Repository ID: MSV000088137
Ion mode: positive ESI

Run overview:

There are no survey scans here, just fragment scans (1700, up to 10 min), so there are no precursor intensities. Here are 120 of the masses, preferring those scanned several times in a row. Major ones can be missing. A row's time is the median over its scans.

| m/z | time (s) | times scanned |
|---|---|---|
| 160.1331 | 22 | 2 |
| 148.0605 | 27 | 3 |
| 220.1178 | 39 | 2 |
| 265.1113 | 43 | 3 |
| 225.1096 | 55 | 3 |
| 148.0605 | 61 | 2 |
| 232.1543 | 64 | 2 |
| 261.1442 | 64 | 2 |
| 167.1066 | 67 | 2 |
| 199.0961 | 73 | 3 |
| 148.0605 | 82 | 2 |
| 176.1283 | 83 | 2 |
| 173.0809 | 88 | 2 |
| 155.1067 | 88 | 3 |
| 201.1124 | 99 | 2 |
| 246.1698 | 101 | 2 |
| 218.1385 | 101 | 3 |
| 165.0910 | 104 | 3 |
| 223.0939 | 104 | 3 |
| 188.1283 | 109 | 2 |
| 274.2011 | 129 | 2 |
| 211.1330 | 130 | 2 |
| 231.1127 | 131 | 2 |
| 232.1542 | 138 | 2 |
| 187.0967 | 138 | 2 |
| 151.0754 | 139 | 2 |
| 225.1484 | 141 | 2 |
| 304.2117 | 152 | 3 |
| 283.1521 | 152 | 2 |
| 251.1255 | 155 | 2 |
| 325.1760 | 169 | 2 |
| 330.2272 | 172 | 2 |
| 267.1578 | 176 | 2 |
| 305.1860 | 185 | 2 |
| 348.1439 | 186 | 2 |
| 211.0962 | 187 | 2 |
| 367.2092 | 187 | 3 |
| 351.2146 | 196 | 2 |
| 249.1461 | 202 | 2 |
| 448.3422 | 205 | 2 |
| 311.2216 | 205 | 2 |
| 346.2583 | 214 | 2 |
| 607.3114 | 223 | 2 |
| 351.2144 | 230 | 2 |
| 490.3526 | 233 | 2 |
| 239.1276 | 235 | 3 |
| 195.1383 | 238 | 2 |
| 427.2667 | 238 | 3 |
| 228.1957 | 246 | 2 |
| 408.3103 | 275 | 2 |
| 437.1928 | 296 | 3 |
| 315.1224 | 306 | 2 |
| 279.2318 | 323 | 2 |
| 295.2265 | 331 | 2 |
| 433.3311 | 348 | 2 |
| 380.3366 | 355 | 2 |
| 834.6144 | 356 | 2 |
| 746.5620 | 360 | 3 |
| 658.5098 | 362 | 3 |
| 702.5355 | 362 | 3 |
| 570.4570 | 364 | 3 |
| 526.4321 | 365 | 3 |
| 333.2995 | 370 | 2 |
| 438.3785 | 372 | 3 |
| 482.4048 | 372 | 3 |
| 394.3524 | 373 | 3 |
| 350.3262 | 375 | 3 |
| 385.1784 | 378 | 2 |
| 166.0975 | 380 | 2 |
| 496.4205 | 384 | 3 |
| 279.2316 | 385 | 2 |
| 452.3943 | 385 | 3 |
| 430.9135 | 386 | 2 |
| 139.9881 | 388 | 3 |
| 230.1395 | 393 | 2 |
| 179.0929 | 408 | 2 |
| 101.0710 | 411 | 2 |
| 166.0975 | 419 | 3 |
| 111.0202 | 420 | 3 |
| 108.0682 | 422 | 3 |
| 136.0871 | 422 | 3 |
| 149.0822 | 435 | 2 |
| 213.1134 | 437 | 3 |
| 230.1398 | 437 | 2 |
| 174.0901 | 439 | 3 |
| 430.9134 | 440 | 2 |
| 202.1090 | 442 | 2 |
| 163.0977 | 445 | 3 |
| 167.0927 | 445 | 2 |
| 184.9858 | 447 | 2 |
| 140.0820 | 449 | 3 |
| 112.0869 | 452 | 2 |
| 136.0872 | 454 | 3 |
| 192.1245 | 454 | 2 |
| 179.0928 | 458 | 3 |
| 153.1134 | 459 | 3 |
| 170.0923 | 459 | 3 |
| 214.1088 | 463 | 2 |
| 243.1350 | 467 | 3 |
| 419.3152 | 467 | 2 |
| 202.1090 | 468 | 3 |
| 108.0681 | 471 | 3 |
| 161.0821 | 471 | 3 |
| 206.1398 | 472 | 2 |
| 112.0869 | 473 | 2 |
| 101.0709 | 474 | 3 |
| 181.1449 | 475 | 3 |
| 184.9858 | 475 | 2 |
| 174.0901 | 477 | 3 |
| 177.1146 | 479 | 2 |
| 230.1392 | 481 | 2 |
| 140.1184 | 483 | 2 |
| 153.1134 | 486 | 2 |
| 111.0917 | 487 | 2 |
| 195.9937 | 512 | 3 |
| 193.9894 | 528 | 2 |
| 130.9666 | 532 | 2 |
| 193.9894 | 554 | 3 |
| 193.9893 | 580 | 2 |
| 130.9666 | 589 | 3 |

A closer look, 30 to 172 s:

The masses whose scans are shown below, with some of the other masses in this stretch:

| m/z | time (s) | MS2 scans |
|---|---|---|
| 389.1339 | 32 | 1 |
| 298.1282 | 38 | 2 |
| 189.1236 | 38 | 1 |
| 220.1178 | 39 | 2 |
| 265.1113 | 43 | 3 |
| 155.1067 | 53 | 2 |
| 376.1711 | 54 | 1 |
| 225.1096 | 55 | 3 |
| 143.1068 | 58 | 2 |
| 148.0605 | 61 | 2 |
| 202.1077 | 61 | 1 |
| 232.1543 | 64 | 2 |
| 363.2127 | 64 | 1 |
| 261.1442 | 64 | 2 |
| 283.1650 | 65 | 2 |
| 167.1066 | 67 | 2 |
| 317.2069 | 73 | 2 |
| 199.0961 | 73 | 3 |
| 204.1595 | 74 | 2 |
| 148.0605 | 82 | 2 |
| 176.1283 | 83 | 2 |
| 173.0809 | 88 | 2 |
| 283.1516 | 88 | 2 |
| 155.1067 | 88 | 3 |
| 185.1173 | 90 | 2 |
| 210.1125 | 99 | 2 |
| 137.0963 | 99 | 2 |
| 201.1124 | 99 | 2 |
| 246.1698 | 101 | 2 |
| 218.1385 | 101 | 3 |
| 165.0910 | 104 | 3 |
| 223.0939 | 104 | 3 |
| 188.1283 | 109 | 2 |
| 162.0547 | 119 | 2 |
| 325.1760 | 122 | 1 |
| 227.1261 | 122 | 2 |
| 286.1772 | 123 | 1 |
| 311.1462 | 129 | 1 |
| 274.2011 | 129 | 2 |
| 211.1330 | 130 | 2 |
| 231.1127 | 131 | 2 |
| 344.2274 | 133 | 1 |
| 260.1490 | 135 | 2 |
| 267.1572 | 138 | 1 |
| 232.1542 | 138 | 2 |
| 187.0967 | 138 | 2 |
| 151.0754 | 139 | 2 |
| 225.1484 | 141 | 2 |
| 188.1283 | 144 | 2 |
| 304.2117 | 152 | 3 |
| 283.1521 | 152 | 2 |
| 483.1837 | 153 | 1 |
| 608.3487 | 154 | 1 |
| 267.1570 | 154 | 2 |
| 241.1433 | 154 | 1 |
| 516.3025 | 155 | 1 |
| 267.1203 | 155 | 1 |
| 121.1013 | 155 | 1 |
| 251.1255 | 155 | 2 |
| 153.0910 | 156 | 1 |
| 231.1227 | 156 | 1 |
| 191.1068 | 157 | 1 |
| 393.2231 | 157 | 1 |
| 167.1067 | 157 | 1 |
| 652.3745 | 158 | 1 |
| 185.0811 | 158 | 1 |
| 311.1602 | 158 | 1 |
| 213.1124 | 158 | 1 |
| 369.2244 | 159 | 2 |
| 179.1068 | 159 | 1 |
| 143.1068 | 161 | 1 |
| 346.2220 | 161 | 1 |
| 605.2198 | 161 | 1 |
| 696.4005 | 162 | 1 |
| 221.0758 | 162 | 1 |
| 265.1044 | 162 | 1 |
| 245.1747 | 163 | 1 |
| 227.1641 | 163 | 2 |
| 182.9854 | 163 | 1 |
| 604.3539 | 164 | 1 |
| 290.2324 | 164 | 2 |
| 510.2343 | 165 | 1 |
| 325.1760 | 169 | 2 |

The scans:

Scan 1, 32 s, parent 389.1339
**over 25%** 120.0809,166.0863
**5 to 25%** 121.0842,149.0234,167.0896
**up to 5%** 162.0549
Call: Ion C19H21N2O7+; neutral C19H20N2O7, RDBE 11; structure open.
Peaks: 120.0809 = C8H10N+ | 149.0234 = C8H5O3+ | 162.0549 = C9H8NO2+ | 166.0863 = C9H12NO2+

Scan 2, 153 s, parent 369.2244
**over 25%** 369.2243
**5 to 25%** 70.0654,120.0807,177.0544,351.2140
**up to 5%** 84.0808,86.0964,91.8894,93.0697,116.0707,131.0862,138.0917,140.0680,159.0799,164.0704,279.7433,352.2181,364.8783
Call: Precursor loses H2O to 351.2140. Low-mass fragments fit 138.0917 C8H12NO+, 120.0807 C8H10N+, 116.0707 C5H10NO2+, 93.0697 C7H9+, 86.0964 C5H12N+, 84.0808 C5H10N+, 70.0654 C4H8N+. Possible markers: 120.0807 (phenylalanine immonium), 86.0964 (leucine or isoleucine immonium), 84.0808 (lysine or pipecolate immonium).

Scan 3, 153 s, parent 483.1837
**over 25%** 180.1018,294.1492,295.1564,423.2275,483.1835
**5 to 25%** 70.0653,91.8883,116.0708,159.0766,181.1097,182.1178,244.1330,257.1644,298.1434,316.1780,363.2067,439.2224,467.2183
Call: The ion is C21H32NaO11+. Another ion of the same compound would help confirm this. Much of the strong signal is not assigned to this ion.

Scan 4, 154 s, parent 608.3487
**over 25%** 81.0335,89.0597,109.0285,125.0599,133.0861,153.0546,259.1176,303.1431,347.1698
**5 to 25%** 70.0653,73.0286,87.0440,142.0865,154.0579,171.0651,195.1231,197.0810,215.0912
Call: C25H54NO15+; most likely C25H50O15 as [M+NH4]+. No structure assigned. Estimated probability 0.87. Likely class: Organooxygen compounds. A better scan would help confirm this.
Structure candidates for C25H50O15 [M+NH4]+, most likely first: OCCOCCOCCOCCOCCOCCOCCOCCOCCOCCOC1OCC(O)C(O)C1O (in silico) 0.10 | OCCOCCOCCOCCOCCOCCOCCOCCOCCOCCOC1OC(CO)C(O)C1O (in silico) 0.04 | O=C(O)OCCOCCOCCOCCOCCOCCOCCOCCOCCOCCOCCOCCO 0.03 | not listed 0.83
Peaks: 73.0286 = C3H5O2+ | 81.0335 = C5H5O+ | 87.0440 = C4H7O2+ | 89.0597 = C4H9O2+ | 109.0285 = C6H5O2+ | 125.0599 = C7H9O2+ | 133.0861 = C6H13O3+ | 153.0546 = C8H9O3+ | 171.0651 = C8H11O4+ | 195.1231 = C8H19O5+ | 197.0810 = C10H13O4+ | 215.0912 = C10H15O5+ | 259.1176 = C12H19O6+ | 303.1431 = C14H23O7+

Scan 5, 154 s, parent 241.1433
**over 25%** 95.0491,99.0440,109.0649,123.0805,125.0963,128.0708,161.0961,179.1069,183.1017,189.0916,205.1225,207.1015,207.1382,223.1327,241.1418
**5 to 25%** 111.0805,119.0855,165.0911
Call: Ion formula probably C13H21O4+. Estimated probability 0.81.
Peaks: 95.0491 = C6H7O+ | 99.0440 = C5H7O2+ | 109.0649 = C7H9O+ | 111.0805 = C7H11O+ | 119.0855 = C9H11+ | 123.0805 = C8H11O+ | 125.0963 = C8H13O+ | 161.0961 = C11H13O+ | 165.0911 = C10H13O2+ (C3H8O2 lost) | 179.1069 = C11H15O2+ (C2H6O2 lost) | 183.1017 = C10H15O3+ (C3H6O lost) | 189.0916 = C12H13O2+ | 205.1225 = C13H17O2+ (2 H2O lost) | 207.1015 = C12H15O3+ | 223.1327 = C13H19O3+ (H2O lost) | 241.1418 = C13H21O4+ (precursor)

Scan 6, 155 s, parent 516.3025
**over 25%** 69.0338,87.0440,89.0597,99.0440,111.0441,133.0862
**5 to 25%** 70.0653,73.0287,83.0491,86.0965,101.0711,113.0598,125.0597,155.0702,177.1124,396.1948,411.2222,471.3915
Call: Ion formula probably C22H46NO12+. Estimated probability 0.69.
Structure candidates for C22H42O12 [M+NH4]+, most likely first: OCCOCCOCCOCCOC1COC2C(OCCOCCOCCOCCO)COC12 0.28 | O=C(CCCCC(=O)OCCOCCOCCOCCO)OCCOCCOCCOCCO 0.06 | OCCOCCOCCOCCOCCOC1COC2C(OCCOCCOCCO)COC12 (in silico) 0.03 | not listed 0.63
Peaks: 69.0338 = C4H5O+ | 73.0287 = C3H5O2+ | 83.0491 = C5H7O+ | 87.0440 = C4H7O2+ | 89.0597 = C4H9O2+ | 99.0440 = C5H7O2+ | 111.0441 = C6H7O2+ | 113.0598 = C6H9O2+ | 125.0597 = C7H9O2+ | 133.0862 = C6H13O3+ | 155.0702 = C8H11O3+ | 177.1124 = C8H17O4+ | 411.2222 = C18H35O10+

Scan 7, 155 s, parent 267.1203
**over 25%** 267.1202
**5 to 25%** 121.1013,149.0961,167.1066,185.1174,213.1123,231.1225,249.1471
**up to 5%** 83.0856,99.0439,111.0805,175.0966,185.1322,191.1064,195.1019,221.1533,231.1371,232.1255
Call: C12H20NaO5+; most likely C12H20O5 as [M+Na]+. No structure assigned. Estimated probability 0.88.
Peaks: 83.0856 = C6H11+ | 99.0439 = C5H7O2+ | 111.0805 = C7H11O+ | 121.1013 = C9H13+ | 149.0961 = C10H13O+ | 167.1066 = C10H15O2+ | 175.0966 = C8H15O4+ (C4H5NaO lost) | 185.1174 = C10H17O3+ (C2H3NaO2 lost) | 191.1064 = C12H15O2+ | 195.1019 = C11H15O3+ | 213.1123 = C11H17O4+ (CH3NaO lost) | 231.1225 = C11H19O5+ (CHNa lost) | 267.1202 = C12H20NaO5+ (precursor)

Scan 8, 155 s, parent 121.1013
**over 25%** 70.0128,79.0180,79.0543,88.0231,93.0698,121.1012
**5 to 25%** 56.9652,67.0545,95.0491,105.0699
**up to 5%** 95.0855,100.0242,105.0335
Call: The ion is C9H13+. A better scan would help confirm this. Much of the strong signal is not assigned to this ion.

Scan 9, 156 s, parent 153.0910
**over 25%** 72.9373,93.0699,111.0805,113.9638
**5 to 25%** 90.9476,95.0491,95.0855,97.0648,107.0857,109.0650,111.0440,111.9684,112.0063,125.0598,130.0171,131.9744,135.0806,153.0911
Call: C9H13O2+; most likely C9H12O2 as [M+H]+. No structure assigned.

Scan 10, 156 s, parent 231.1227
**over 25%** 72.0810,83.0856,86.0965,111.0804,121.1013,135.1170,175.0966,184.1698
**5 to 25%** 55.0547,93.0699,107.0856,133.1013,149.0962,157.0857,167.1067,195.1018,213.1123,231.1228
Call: Precursor loses H2O to 213.1123, 2 H2O to 195.1018, CH2O2 + H2O to 167.1067. Low-mass fragments fit 167.1067 C10H15O2+, 157.0857 C8H13O3+, 121.1013 C9H13+, 111.0804 C7H11O+, 107.0856 C8H11+, 93.0699 C7H9+, 86.0965 C5H12N+, 83.0856 C6H11+, 72.0810 C4H10N+, 55.0547 C4H7+. Possible markers: 86.0965 (leucine or isoleucine immonium).

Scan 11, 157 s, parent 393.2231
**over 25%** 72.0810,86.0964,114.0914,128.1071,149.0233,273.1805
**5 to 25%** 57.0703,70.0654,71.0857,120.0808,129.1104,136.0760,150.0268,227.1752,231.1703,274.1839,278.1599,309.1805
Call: C17H33N2O8+; most likely C17H32N2O8 as [M+H]+. No structure assigned. Estimated probability 0.83.
Peaks: 57.0703 = C4H9+ | 70.0654 = C4H8N+ | 71.0857 = C5H11+ | 72.0810 = C4H10N+ | 86.0964 = C5H12N+ | 114.0914 = C6H12NO+ | 120.0808 = C8H10N+ | 128.1071 = C7H14NO+ | 136.0760 = C8H10NO+ | 149.0233 = C8H5O3+ | 227.1752 = C12H23N2O2+ | 231.1703 = C11H23N2O3+ | 273.1805 = C13H25N2O4+ | 278.1599 = C12H24NO6+ | 309.1805 = C16H25N2O4+

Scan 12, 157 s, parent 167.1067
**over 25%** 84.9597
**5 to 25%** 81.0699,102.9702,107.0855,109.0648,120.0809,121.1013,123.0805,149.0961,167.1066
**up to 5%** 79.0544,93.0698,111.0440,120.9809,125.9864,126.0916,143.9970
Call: C10H15O2+; most likely C10H14O2 as [M+H]+. No structure assigned. Much of the strong signal is not assigned to this ion.

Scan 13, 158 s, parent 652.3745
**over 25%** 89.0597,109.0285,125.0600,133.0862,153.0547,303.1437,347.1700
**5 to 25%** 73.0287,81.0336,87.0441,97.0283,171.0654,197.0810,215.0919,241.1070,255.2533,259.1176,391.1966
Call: C27H58NO16+; most likely C27H54O16 as [M+NH4]+. No structure assigned. A better scan would help confirm this. Estimated probability 0.88.
Peaks: 73.0287 = C3H5O2+ | 81.0336 = C5H5O+ | 87.0441 = C4H7O2+ | 89.0597 = C4H9O2+ | 97.0283 = C5H5O2+ | 109.0285 = C6H5O2+ | 125.0600 = C7H9O2+ | 133.0862 = C6H13O3+ | 153.0547 = C8H9O3+ | 171.0654 = C8H11O4+ | 197.0810 = C10H13O4+ | 215.0919 = C10H15O5+ | 241.1070 = C12H17O5+ | 259.1176 = C12H19O6+ | 303.1437 = C14H23O7+ | 347.1700 = C16H27O8+

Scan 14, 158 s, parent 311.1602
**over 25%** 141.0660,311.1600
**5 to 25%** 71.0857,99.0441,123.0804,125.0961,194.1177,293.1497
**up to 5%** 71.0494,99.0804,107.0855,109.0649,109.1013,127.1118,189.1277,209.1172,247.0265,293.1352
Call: C15H23N2O5+; most likely C15H22N2O5 as [M+H]+. No structure assigned. A better scan would help confirm this. Estimated probability 0.72.
Peaks: 71.0494 = C4H7O+ | 71.0857 = C5H11+ | 99.0441 = C5H7O2+ | 99.0804 = C6H11O+ | 107.0855 = C8H11+ | 109.0649 = C7H9O+ | 109.1013 = C8H13+ | 123.0804 = C8H11O+ | 125.0961 = C8H13O+ | 127.1118 = C8H15O+ | 141.0660 = C6H9N2O2+ | 189.1277 = C13H17O+ | 194.1177 = C11H16NO2+ | 209.1172 = C12H17O3+ | 293.1497 = C15H21N2O4+ (H2O lost) | 311.1600 = C15H23N2O5+ (precursor)

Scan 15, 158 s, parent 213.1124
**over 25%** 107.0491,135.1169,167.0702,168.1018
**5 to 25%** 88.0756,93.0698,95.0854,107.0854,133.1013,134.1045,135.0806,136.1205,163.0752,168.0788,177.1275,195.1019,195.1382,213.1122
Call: C11H17O4+; most likely C11H16O4 as [M+H]+. No structure assigned. Estimated probability 0.77.
Structure candidates for C11H16O4 [M+H]+, most likely first: 4-(3-hydroxypropyl)-2,6-dimethoxyphenol, COc1cc(CCCO)cc(OC)c1O 0.15 | not listed 0.85
Peaks: 93.0698 = C7H9+ | 95.0854 = C7H11+ | 107.0491 = C7H7O+ | 107.0854 = C8H11+ | 133.1013 = C10H13+ (CH4O4 lost) | 135.0806 = C9H11O+ (C2H6O3 lost) | 135.1169 = C10H15+ (CH2O4 lost) | 163.0752 = C10H11O2+ | 167.0702 = C9H11O3+ (C2H6O lost) | 168.0788 = C9H12O3+• | 195.1019 = C11H15O3+ (H2O lost) | 213.1122 = C11H17O4+ (precursor)

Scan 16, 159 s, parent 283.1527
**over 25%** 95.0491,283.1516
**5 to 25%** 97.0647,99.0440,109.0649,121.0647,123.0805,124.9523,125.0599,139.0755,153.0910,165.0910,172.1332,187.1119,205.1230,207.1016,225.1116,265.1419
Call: Precursor loses H2O to 265.1419. Low-mass fragments fit 172.1332 C9H18NO2+, 165.0910 C10H13O2+, 153.0910 C9H13O2+, 139.0755 C8H11O2+, 125.0599 C7H9O2+, 123.0805 C8H11O+, 121.0647 C8H9O+, 109.0649 C7H9O+, 99.0440 C5H7O2+, 97.0647 C6H9O+, 95.0491 C6H7O+.

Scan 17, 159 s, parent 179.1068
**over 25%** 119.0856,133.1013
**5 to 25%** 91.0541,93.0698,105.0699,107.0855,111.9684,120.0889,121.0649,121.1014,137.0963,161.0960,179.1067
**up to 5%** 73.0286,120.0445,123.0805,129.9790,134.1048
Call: C11H15O2+; most likely C11H14O2 as [M+H]+. No structure assigned. Estimated probability 0.75.
Peaks: 73.0286 = C3H5O2+ | 91.0541 = C7H7+ (C4H8O2 lost) | 93.0698 = C7H9+ (C4H6O2 lost) | 105.0699 = C8H9+ (C3H6O2 lost) | 107.0855 = C8H11+ (C3H4O2 lost) | 119.0856 = C9H11+ (C2H4O2 lost) | 121.0649 = C8H9O+ (C3H6O lost) | 121.1014 = C9H13+ (C2H2O2 lost) | 123.0805 = C8H11O+ (C3H4O lost) | 133.1013 = C10H13+ (CH2O2 lost) | 137.0963 = C9H13O+ (C2H2O lost) | 161.0960 = C11H13O+ (H2O lost) | 179.1067 = C11H15O2+ (precursor)

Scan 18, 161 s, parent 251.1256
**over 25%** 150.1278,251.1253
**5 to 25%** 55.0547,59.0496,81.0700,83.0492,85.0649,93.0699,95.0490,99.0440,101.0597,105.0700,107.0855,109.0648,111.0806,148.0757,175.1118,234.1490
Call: Ion formula probably C12H20NaO4+. Another ion of the same compound would help confirm this. Estimated probability 0.57.
Peaks: 55.0547 = C4H7+ | 59.0496 = C3H7O+ | 81.0700 = C6H9+ | 83.0492 = C5H7O+ | 85.0649 = C5H9O+ | 93.0699 = C7H9+ | 95.0490 = C6H7O+ | 99.0440 = C5H7O2+ | 101.0597 = C5H9O2+ | 105.0700 = C8H9+ | 107.0855 = C8H11+ | 109.0648 = C7H9O+ | 111.0806 = C7H11O+ | 175.1118 = C12H15O+ | 251.1253 = C12H20NaO4+ (precursor)

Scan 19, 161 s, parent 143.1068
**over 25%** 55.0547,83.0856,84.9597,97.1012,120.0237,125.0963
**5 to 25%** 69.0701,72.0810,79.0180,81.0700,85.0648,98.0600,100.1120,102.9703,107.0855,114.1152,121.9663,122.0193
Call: C8H15O2+; most likely C8H14O2 as [M+H]+. No structure assigned. Estimated probability 0.91.
Peaks: 55.0547 = C4H7+ (C4H8O2 lost) | 69.0701 = C5H9+ (C3H6O2 lost) | 81.0700 = C6H9+ (C2H6O2 lost) | 83.0856 = C6H11+ (C2H4O2 lost) | 85.0648 = C5H9O+ (C3H6O lost) | 97.1012 = C7H13+ (CH2O2 lost) | 107.0855 = C8H11+ (2 H2O lost) | 125.0963 = C8H13O+ (H2O lost)

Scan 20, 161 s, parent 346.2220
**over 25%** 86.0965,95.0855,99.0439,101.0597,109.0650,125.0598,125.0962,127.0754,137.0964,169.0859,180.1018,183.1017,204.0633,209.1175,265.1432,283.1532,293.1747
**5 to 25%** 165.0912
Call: Ion formula probably C17H32NO6+. Estimated probability 0.59.
Peaks: 95.0855 = C7H11+ | 99.0439 = C5H7O2+ | 101.0597 = C5H9O2+ | 109.0650 = C7H9O+ | 125.0598 = C7H9O2+ | 125.0962 = C8H13O+ | 127.0754 = C7H11O2+ | 137.0964 = C9H13O+ | 165.0912 = C10H13O2+ | 169.0859 = C9H13O3+ | 180.1018 = C10H14NO2+ | 183.1017 = C10H15O3+ | 265.1432 = C15H21O4+ | 283.1532 = C15H23O5+ | 293.1747 = C17H25O4+ (2 H2O + NH3 lost)

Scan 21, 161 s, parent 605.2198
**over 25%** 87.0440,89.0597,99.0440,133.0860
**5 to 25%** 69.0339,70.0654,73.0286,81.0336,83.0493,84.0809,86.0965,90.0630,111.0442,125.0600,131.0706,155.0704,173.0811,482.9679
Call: [M+Na]+ of C28H38O13; a weak lead is Lyoniresinol 9'-glucoside, COc1cc(C2c3c(cc(OC)c(O)c3OC)CC(CO)C2COC2OC(CO)C(O)C(O)C2O)cc(OC)c1O or something close to it. Estimated probability 0.62. Likely class: Lignan glycosides. Another ion of the same compound would help confirm this.
Peaks: 69.0339 = C4H5O+ | 73.0286 = C3H5O2+ | 81.0336 = C5H5O+ | 83.0493 = C5H7O+ | 87.0440 = C4H7O2+ | 89.0597 = C4H9O2+ | 99.0440 = C5H7O2+ | 111.0442 = C6H7O2+ | 125.0600 = C7H9O2+ | 131.0706 = C6H11O3+ | 133.0860 = C6H13O3+ | 155.0704 = C8H11O3+ | 173.0811 = C8H13O4+

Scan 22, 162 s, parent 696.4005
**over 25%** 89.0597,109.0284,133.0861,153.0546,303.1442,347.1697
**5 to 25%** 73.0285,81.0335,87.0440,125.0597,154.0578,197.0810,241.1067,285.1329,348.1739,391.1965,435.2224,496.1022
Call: Tentative formulas, best first: C33H64NO10P2+ 0.12. Low-mass fragments fit 153.0546 C8H9O3+, 133.0861 C6H13O3+, 125.0597 C7H9O2+, 109.0284 C6H5O2+, 89.0597 C4H9O2+, 87.0440 C4H7O2+, 81.0335 C5H5O+, 73.0285 C3H5O2+. Possible markers: 133.0861 (polyethylene glycol unit), 89.0597 (polyethylene glycol unit).

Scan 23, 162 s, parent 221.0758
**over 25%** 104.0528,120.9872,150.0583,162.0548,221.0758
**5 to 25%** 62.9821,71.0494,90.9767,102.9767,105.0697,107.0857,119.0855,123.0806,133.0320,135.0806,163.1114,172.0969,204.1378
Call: Low-mass fragments fit 135.0806 C9H11O+, 119.0855 C9H11+, 107.0857 C8H11+, 105.0697 C8H9+.

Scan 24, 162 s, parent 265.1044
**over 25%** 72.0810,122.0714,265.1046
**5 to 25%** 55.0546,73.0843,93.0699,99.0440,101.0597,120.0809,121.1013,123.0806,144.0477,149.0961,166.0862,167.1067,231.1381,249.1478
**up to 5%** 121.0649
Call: Tentative formulas, best first: C10H13N6O3+ 0.32. Low-mass fragments fit 167.1067 C10H15O2+, 149.0961 C10H13O+, 123.0806 C8H11O+, 122.0714 C6H8N3+, 121.1013 C9H13+, 120.0809 C8H10N+, 101.0597 C5H9O2+, 99.0440 C5H7O2+, 93.0699 C7H9+, 72.0810 C4H10N+, 55.0546 C4H7+. Possible markers: 120.0809 (phenylalanine immonium).

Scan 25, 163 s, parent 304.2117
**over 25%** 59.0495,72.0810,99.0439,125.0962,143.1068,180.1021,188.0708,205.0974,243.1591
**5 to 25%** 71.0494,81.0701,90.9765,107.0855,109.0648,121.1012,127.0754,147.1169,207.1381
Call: Ion formula probably C15H30NO5+. A better scan would help confirm this. Estimated probability 0.80.
Peaks: 59.0495 = C3H7O+ | 71.0494 = C4H7O+ | 81.0701 = C6H9+ | 99.0439 = C5H7O2+ | 107.0855 = C8H11+ | 109.0648 = C7H9O+ | 121.1012 = C9H13+ | 125.0962 = C8H13O+ | 127.0754 = C7H11O2+ | 143.1068 = C8H15O2+ | 147.1169 = C11H15+ | 207.1381 = C13H19O2+ | 243.1591 = C13H23O4+ (C2H7NO lost)

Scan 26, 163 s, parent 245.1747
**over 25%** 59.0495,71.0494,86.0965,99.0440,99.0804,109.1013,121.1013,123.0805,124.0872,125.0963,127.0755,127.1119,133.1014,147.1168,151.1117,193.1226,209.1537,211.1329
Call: Precursor loses 2 H2O to 209.1537. Low-mass fragments fit 127.1119 C8H15O+, 127.0755 C7H11O2+, 125.0963 C8H13O+, 124.0872 C6H10N3+, 109.1013 C8H13+, 99.0804 C6H11O+, 99.0440 C5H7O2+, 86.0965 C5H12N+, 71.0494 C4H7O+, 59.0495 C3H7O+. Possible markers: 86.0965 (leucine or isoleucine immonium).

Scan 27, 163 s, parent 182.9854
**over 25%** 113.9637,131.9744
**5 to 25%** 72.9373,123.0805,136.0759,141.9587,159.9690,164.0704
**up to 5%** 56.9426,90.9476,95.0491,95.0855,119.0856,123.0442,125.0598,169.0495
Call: Reads as inorganic or metal-containing ion. Estimated probability 0.80.

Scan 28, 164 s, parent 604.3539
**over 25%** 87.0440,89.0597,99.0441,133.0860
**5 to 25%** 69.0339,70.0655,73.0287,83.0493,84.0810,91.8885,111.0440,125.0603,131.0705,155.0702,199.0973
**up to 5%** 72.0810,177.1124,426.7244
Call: C26H54NO14+; most likely C26H50O14 as [M+NH4]+. No structure assigned. Estimated probability 0.90.
Structure candidates for C26H50O14 [M+NH4]+, most likely first: OCCOCCOCCOCCOCCOC1COC2C(OCCOCCOCCOCCOCCO)COC12 (in silico) 0.11 | OCCOCCOCCOCCOCCOCCOC1COC2C(OCCOCCOCCOCCO)COC12 (in silico) 0.04 | not listed 0.85
Peaks: 69.0339 = C4H5O+ | 73.0287 = C3H5O2+ | 83.0493 = C5H7O+ | 87.0440 = C4H7O2+ | 89.0597 = C4H9O2+ | 99.0441 = C5H7O2+ | 111.0440 = C6H7O2+ | 125.0603 = C7H9O2+ | 131.0705 = C6H11O3+ | 133.0860 = C6H13O3+ | 155.0702 = C8H11O3+ | 177.1124 = C8H17O4+ | 199.0973 = C10H15O4+

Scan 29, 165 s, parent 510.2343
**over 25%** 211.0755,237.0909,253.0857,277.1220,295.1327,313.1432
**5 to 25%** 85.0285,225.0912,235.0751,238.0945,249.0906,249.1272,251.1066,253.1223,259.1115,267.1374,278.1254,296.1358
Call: C25H36NO10+; most likely C25H32O10 as [M+NH4]+. No structure assigned. Estimated probability 0.98.
Peaks: 85.0285 = C4H5O2+ | 211.0755 = C14H11O2+ | 225.0912 = C15H13O2+ | 235.0751 = C16H11O2+ | 237.0909 = C16H13O2+ | 249.0906 = C17H13O2+ | 249.1272 = C18H17O+ | 251.1066 = C17H15O2+ | 253.0857 = C16H13O3+ | 253.1223 = C17H17O2+ | 259.1115 = C19H15O+ | 267.1374 = C18H19O2+ | 277.1220 = C19H17O2+ | 313.1432 = C19H21O4+

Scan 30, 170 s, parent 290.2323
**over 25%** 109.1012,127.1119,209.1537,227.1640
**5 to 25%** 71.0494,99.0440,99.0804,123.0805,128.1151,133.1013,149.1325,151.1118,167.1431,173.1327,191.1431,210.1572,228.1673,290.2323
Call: C15H32NO4+; most likely C15H28O4 as [M+NH4]+. No structure assigned. Estimated probability 0.85.
Peaks: 71.0494 = C4H7O+ | 99.0440 = C5H7O2+ | 99.0804 = C6H11O+ | 109.1012 = C8H13+ | 123.0805 = C8H11O+ | 127.1119 = C8H15O+ | 133.1013 = C10H13+ | 149.1325 = C11H17+ | 151.1118 = C10H15O+ | 173.1327 = C13H17+ | 191.1431 = C13H19O+ | 209.1537 = C13H21O2+ | 227.1640 = C13H23O3+ | 290.2323 = C15H32NO4+ (precursor)

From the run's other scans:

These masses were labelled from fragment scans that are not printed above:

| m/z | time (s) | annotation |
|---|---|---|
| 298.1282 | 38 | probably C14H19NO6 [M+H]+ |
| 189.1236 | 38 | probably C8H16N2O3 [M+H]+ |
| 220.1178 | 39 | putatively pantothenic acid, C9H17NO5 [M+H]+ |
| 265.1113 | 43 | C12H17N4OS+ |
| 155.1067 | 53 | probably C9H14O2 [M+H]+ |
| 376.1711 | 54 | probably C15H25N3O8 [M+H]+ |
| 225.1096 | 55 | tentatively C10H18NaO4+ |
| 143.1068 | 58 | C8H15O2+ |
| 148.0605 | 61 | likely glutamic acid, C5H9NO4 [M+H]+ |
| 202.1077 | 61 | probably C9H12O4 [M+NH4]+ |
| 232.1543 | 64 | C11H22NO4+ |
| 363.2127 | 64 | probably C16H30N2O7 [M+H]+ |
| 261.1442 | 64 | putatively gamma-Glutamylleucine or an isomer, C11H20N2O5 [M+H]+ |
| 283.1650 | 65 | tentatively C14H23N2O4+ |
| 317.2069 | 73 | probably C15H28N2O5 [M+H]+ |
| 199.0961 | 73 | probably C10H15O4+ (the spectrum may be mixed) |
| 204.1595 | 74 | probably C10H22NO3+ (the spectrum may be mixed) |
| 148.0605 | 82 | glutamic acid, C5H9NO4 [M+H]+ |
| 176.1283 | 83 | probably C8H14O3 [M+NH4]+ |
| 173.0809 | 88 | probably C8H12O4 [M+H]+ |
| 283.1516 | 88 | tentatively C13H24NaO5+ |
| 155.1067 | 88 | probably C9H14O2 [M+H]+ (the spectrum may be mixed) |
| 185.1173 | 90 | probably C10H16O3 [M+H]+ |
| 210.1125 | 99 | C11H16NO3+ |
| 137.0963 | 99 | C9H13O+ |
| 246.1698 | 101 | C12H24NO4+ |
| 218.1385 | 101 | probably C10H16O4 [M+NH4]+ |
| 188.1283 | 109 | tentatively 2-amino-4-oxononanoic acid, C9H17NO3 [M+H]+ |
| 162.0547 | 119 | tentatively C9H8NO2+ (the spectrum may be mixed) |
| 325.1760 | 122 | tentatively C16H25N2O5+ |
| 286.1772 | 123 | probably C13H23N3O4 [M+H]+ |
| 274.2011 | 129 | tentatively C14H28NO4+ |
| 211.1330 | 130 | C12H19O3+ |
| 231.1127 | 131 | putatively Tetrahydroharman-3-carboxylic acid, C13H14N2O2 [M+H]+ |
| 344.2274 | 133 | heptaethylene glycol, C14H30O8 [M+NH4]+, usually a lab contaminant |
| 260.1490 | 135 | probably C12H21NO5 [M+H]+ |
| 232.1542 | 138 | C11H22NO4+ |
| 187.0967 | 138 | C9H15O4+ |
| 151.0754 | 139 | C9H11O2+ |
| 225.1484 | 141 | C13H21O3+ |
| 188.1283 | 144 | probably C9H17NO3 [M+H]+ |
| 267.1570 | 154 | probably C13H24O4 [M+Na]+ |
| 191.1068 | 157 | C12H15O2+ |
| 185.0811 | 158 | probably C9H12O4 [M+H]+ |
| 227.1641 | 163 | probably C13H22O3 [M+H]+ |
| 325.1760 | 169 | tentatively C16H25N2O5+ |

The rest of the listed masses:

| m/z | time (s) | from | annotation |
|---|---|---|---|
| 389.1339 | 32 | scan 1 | C19H21N2O7+ |
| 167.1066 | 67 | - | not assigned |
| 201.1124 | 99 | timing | probably [M+H]+ of the molecule that gives 218.1385 (C10H16O4) |
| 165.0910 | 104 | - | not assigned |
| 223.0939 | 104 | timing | probably [M+Na]+ of the molecule that gives 218.1385 (C10H16O4) |
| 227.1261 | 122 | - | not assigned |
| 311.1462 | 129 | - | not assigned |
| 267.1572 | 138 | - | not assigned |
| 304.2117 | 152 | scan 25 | tentatively C15H30NO5+ |
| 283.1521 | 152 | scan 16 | not assigned |
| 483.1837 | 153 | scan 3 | probably C21H32NaO11+ (the spectrum may be mixed) |
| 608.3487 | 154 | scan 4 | probably C25H50O15 [M+NH4]+ |
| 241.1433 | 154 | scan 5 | tentatively C13H21O4+ |
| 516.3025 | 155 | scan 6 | tentatively C22H46NO12+ |
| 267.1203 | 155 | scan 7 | probably C12H20O5 [M+Na]+ |
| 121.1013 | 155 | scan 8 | probably C9H13+ (the spectrum may be mixed) |
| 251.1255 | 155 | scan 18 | tentatively C12H20NaO4+ |
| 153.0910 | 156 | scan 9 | probably C9H12O2 [M+H]+ |
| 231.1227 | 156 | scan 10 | not assigned |
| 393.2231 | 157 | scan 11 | probably C17H32N2O8 [M+H]+ |
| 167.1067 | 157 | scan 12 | probably C10H14O2 [M+H]+ (the spectrum may be mixed) |
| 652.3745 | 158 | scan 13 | probably C27H54O16 [M+NH4]+ |
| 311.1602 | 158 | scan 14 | probably C15H22N2O5 [M+H]+ |
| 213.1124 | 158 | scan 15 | probably C11H16O4 [M+H]+ |
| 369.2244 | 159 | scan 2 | not assigned |
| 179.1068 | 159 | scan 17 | probably C11H14O2 [M+H]+ |
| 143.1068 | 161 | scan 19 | probably C8H14O2 [M+H]+ |
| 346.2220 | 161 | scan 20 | tentatively C17H32NO6+ |
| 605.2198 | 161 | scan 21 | tentatively Lyoniresinol 9'-glucoside or an isomer, C28H38O13 [M+Na]+ |
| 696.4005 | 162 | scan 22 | not assigned |
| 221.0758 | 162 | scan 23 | not assigned |
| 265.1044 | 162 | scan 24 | not assigned |
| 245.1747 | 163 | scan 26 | not assigned |
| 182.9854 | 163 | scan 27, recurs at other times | probably an inorganic or metal-containing ion (perhaps background, or a peak's tail) |
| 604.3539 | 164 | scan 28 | probably C26H50O14 [M+NH4]+ |
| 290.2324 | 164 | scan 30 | probably C15H28O4 [M+NH4]+ |
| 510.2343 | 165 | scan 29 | probably C25H32O10 [M+NH4]+ |

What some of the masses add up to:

- At 101 s, 3 masses probably come from one molecule, C10H16O4: 218.1385 [M+NH4]+, 201.1124 [M+H]+ and 223.0939 [M+Na]+.